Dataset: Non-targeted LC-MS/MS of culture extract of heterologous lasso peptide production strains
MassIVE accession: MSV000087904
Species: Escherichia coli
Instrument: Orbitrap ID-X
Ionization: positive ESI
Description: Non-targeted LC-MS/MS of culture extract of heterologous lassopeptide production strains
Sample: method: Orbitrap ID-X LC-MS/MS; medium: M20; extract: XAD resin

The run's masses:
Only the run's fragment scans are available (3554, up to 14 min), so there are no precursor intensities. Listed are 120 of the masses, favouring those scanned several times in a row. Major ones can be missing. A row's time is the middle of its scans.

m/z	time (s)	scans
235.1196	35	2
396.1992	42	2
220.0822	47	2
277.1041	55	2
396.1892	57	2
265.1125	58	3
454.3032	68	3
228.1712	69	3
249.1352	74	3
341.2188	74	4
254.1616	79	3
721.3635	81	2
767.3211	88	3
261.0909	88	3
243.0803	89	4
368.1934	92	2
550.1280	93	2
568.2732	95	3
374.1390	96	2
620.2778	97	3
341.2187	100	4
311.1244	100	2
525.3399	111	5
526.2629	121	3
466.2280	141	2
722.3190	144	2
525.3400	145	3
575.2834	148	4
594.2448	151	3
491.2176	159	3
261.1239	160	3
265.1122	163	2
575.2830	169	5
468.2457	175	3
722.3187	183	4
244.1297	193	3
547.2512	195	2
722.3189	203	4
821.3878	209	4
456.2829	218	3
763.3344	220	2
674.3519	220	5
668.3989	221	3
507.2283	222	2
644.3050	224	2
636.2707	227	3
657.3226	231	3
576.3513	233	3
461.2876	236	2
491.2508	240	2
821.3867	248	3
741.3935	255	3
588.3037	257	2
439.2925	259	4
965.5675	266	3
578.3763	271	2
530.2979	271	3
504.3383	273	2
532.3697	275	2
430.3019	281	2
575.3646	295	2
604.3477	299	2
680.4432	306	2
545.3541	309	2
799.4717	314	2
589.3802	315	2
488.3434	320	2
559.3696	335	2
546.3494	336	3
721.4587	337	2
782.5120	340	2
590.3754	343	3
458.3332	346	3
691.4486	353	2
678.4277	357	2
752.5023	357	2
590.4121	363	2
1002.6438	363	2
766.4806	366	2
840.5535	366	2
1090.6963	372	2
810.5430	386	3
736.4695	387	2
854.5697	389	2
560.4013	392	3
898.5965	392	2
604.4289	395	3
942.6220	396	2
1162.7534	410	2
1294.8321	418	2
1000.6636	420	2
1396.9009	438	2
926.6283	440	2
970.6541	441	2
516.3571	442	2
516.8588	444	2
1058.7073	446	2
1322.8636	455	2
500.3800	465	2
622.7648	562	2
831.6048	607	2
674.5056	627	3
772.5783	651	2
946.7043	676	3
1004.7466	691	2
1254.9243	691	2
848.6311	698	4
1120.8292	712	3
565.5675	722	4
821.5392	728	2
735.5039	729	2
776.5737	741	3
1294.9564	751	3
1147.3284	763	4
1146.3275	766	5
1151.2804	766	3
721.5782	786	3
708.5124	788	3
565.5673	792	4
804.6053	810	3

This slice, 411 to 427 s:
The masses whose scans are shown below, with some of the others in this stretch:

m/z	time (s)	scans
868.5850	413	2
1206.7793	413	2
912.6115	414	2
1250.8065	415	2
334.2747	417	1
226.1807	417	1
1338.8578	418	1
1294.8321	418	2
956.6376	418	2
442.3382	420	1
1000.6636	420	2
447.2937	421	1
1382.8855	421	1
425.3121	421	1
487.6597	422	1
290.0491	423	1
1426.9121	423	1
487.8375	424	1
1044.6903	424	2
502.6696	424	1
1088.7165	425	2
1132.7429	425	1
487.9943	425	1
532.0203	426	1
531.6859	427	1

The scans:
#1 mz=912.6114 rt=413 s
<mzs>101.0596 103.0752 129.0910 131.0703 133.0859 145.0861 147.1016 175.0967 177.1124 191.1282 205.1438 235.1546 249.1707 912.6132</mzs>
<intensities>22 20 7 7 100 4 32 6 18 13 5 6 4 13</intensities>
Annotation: Fragments with one fitting formula: 147.1016 C7H15O3+, 131.0703 C6H11O3+, 129.0910 C7H13O2+, 103.0752 C5H11O2+, 101.0596 C5H9O2+.

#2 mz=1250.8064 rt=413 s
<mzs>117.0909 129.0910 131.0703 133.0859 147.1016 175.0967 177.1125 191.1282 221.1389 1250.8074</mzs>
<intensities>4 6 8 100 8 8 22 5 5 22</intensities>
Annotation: Fragments with one fitting formula: 147.1016 C7H15O3+, 131.0703 C6H11O3+, 129.0910 C7H13O2+.

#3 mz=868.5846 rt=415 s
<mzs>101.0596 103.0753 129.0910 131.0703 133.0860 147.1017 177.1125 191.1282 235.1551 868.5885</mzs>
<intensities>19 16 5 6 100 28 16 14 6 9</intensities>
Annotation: Fragments with one fitting formula: 147.1017 C7H15O3+, 131.0703 C6H11O3+, 129.0910 C7H13O2+, 103.0753 C5H11O2+, 101.0596 C5H9O2+.

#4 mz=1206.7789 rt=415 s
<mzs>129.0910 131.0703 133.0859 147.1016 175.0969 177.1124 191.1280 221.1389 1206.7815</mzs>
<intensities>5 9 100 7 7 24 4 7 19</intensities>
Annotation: Best ion formula, uncertain: C58H104N13O14+. This ion alone may not settle the call. Estimated probability 0.62.
Peak formulas, by exact mass: 129.0910 C7H13O2+ | 131.0703 C6H11O3+ | 147.1016 C7H15O3+ | 175.0969 C8H15O4+ | 191.1280 C9H19O4+ | 1206.7815 C58H104N13O14+ (precursor)

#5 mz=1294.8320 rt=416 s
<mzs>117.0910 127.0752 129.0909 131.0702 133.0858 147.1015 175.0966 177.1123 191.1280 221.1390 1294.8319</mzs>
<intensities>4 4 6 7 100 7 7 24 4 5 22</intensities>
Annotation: Fragments with one fitting formula: 147.1015 C7H15O3+, 131.0702 C6H11O3+, 129.0909 C7H13O2+.

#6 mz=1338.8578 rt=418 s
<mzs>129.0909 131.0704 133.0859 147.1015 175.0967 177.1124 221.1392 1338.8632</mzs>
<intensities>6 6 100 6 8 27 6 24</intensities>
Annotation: Fragments with one fitting formula: 147.1015 C7H15O3+, 131.0704 C6H11O3+, 129.0909 C7H13O2+.

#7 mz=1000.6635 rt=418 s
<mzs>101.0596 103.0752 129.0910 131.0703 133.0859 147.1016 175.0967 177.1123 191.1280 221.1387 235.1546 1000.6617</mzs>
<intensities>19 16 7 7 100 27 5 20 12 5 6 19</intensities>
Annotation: Best ion formula, uncertain: C46H98NO21+. Estimated probability 0.55.
Peak formulas, by exact mass: 101.0596 C5H9O2+ | 103.0752 C5H11O2+ | 129.0910 C7H13O2+ | 131.0703 C6H11O3+ | 147.1016 C7H15O3+ | 175.0967 C8H15O4+ | 177.1123 C8H17O4+ | 191.1280 C9H19O4+ | 221.1387 C10H21O5+ | 235.1546 C11H23O5+ | 1000.6617 C46H98NO21+ (precursor)

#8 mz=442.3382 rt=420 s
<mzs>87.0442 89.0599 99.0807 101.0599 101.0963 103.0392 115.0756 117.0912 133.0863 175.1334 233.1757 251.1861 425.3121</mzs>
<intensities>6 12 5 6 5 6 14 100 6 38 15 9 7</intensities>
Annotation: Likely PPG (7), CC(O)COC(C)COC(C)COC(C)COC(C)COC(C)COC(C)CO (C21H44O8, [M+NH4]+). Estimated probability 0.74.
Peak formulas, by exact mass: 87.0442 C4H7O2+ | 89.0599 C4H9O2+ (piece *COC(C)CO) | 99.0807 C6H11O+ | 101.0599 C5H9O2+ | 101.0963 C6H13O+ | 103.0392 C4H7O3+ | 115.0756 C6H11O2+ | 117.0912 C6H13O2+ | 175.1334 C9H19O3+ | 233.1757 C12H25O4+ | 251.1861 C12H27O5+ (C9H21NO3 lost) | 425.3121 C21H45O8+ (NH3 lost)
Candidates for C21H44O8 [M+NH4]+, with the chance of each: PPG (7), CC(O)COC(C)COC(C)COC(C)COC(C)COC(C)COC(C)CO 0.74 | CC(O)COCC(C)OCC(C)OCC(C)OCC(C)OCC(C)OCC(C)O 0.04 | other 0.22

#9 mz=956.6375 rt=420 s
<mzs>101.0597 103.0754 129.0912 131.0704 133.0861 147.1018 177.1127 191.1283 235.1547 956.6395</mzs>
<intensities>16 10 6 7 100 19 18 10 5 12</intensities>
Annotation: Fragments with one fitting formula: 147.1018 C7H15O3+, 131.0704 C6H11O3+, 129.0912 C7H13O2+, 103.0754 C5H11O2+, 101.0597 C5H9O2+.

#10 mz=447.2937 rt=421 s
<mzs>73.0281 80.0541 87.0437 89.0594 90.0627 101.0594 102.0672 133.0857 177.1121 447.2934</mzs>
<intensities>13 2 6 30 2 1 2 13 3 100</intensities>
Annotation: Appears at about the same time as scan 8, and together they fit one molecule, C21H44O8, as [M+NH4]+ there and [M+Na]+ here. [M+Na]+ of C21H44O8; best candidate, uncertain: PPG (7), CC(O)COC(C)COC(C)COC(C)COC(C)COC(C)COC(C)CO. This ion alone may not settle the call. Estimated probability 0.64.
Peak formulas, by exact mass: 73.0281 C3H5O2+ | 87.0437 C4H7O2+ | 89.0594 C4H9O2+ | 101.0594 C5H9O2+ | 177.1121 C8H17O4+ | 447.2934 C21H44NaO8+ (precursor)

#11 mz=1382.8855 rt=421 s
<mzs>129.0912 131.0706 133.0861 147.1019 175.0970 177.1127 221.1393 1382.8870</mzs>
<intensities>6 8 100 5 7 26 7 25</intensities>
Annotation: Fragments with one fitting formula: 131.0706 C6H11O3+, 129.0912 C7H13O2+.

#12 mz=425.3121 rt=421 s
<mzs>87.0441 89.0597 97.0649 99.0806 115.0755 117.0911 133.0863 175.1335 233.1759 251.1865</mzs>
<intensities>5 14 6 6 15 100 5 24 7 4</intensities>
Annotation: Appears at about the same time as scan 8, and together they fit one molecule, C21H44O8, as [M+NH4]+ there and [M+H]+ here. [M+H]+ of C21H44O8; best candidate, uncertain: PPG (7), CC(O)COC(C)COC(C)COC(C)COC(C)COC(C)COC(C)CO. Estimated probability 0.68. Class: Organooxygen compounds.
Peak formulas, by exact mass: 87.0441 C4H7O2+ | 89.0597 C4H9O2+ | 97.0649 C6H9O+ | 99.0806 C6H11O+ | 115.0755 C6H11O2+ | 117.0911 C6H13O2+ | 175.1335 C9H19O3+
Candidates for C21H44O8 [M+H]+, with the chance of each: PPG (7), CC(O)COC(C)COC(C)COC(C)COC(C)COC(C)COC(C)CO 0.68 | CC(O)COCC(C)OCC(C)OCC(C)OCC(C)OCC(C)OCC(C)O 0.07 | OCCCOCCCOCCCOCCCOCCCOCCCOCCCO 0.06 | other 0.19

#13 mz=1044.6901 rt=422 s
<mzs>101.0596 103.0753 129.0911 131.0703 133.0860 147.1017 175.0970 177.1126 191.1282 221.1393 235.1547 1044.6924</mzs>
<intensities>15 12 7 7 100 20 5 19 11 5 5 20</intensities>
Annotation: Fragments with one fitting formula: 147.1017 C7H15O3+, 131.0703 C6H11O3+, 129.0911 C7H13O2+, 103.0753 C5H11O2+, 101.0596 C5H9O2+.

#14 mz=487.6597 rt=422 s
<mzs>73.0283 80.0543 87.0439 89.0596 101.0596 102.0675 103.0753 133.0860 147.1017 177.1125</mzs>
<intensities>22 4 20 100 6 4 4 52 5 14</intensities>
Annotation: Fragments with one fitting formula: 147.1017 C7H15O3+, 101.0596 C5H9O2+, 89.0596 C4H9O2+, 87.0439 C4H7O2+, 73.0283 C3H5O2+.

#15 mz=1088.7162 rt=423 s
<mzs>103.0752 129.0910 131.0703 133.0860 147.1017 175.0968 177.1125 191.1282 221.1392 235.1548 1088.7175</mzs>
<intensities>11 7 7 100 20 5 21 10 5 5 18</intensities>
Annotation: Fragments with one fitting formula: 147.1017 C7H15O3+, 131.0703 C6H11O3+, 129.0910 C7H13O2+, 103.0752 C5H11O2+.

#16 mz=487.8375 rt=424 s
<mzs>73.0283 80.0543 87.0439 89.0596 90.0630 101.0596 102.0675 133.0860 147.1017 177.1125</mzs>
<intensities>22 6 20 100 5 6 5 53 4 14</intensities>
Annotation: Fragments with one fitting formula: 101.0596 C5H9O2+, 89.0596 C4H9O2+, 87.0439 C4H7O2+, 73.0283 C3H5O2+.

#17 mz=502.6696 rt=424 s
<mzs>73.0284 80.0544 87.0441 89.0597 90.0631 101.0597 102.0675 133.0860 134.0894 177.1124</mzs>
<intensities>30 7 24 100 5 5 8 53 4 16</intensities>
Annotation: Fragments with one fitting formula: 89.0597 C4H9O2+, 87.0441 C4H7O2+, 73.0284 C3H5O2+.

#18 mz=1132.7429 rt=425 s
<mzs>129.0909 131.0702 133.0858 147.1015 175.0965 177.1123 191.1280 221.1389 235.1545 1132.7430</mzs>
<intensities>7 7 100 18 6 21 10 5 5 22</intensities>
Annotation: Fragments with one fitting formula: 147.1015 C7H15O3+, 131.0702 C6H11O3+, 129.0909 C7H13O2+.

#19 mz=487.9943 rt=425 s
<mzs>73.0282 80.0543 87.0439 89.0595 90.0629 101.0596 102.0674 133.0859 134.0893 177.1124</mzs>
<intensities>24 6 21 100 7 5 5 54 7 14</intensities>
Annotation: Fragments with one fitting formula: 101.0596 C5H9O2+, 89.0595 C4H9O2+, 87.0439 C4H7O2+, 73.0282 C3H5O2+.

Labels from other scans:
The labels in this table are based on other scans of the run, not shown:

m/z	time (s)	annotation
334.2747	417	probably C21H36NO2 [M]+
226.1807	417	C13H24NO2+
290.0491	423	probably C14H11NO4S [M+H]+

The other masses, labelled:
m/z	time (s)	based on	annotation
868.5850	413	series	likely a PEG-type polymer or detergent, one of a series 44.026 Da apart in neutral mass
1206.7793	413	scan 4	tentatively C58H104N13O14+
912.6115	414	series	likely a PEG-type polymer or detergent, one of a series 44.026 Da apart in neutral mass
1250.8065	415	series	likely a PEG-type polymer or detergent, one of a series 44.026 Da apart in neutral mass
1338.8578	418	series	likely a PEG-type polymer or detergent, one of a series 44.026 Da apart in neutral mass
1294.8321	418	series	likely a PEG-type polymer or detergent, one of a series 44.026 Da apart in neutral mass
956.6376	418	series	likely a PEG-type polymer or detergent, one of a series 44.026 Da apart in neutral mass
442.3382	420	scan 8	likely PPG (7), C21H44O8 [M+NH4]+, usually a lab contaminant
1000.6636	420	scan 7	tentatively C46H98NO21+, in a PEG-type series, so probably a contaminant
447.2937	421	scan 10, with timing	probably [M+Na]+ of the molecule that gives 442.3382 (likely PPG (7)), usually a lab contaminant
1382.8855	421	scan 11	not assigned
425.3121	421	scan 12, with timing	probably [M+H]+ of the molecule that gives 442.3382 (likely PPG (7)), usually a lab contaminant
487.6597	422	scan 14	not assigned
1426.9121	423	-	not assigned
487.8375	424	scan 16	not assigned
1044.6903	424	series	likely a PEG-type polymer or detergent, one of a series 44.026 Da apart in neutral mass
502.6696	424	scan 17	not assigned
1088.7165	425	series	likely a PEG-type polymer or detergent, one of a series 44.026 Da apart in neutral mass
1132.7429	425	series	likely a PEG-type polymer or detergent, one of a series 44.026 Da apart in neutral mass
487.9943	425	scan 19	not assigned
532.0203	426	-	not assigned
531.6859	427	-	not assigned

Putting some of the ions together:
- At 420 s, 3 masses probably come from one molecule, likely PPG (7) (C21H44O8), usually a lab contaminant: 442.3382 [M+NH4]+, 425.3121 [M+H]+ and 447.2937 [M+Na]+.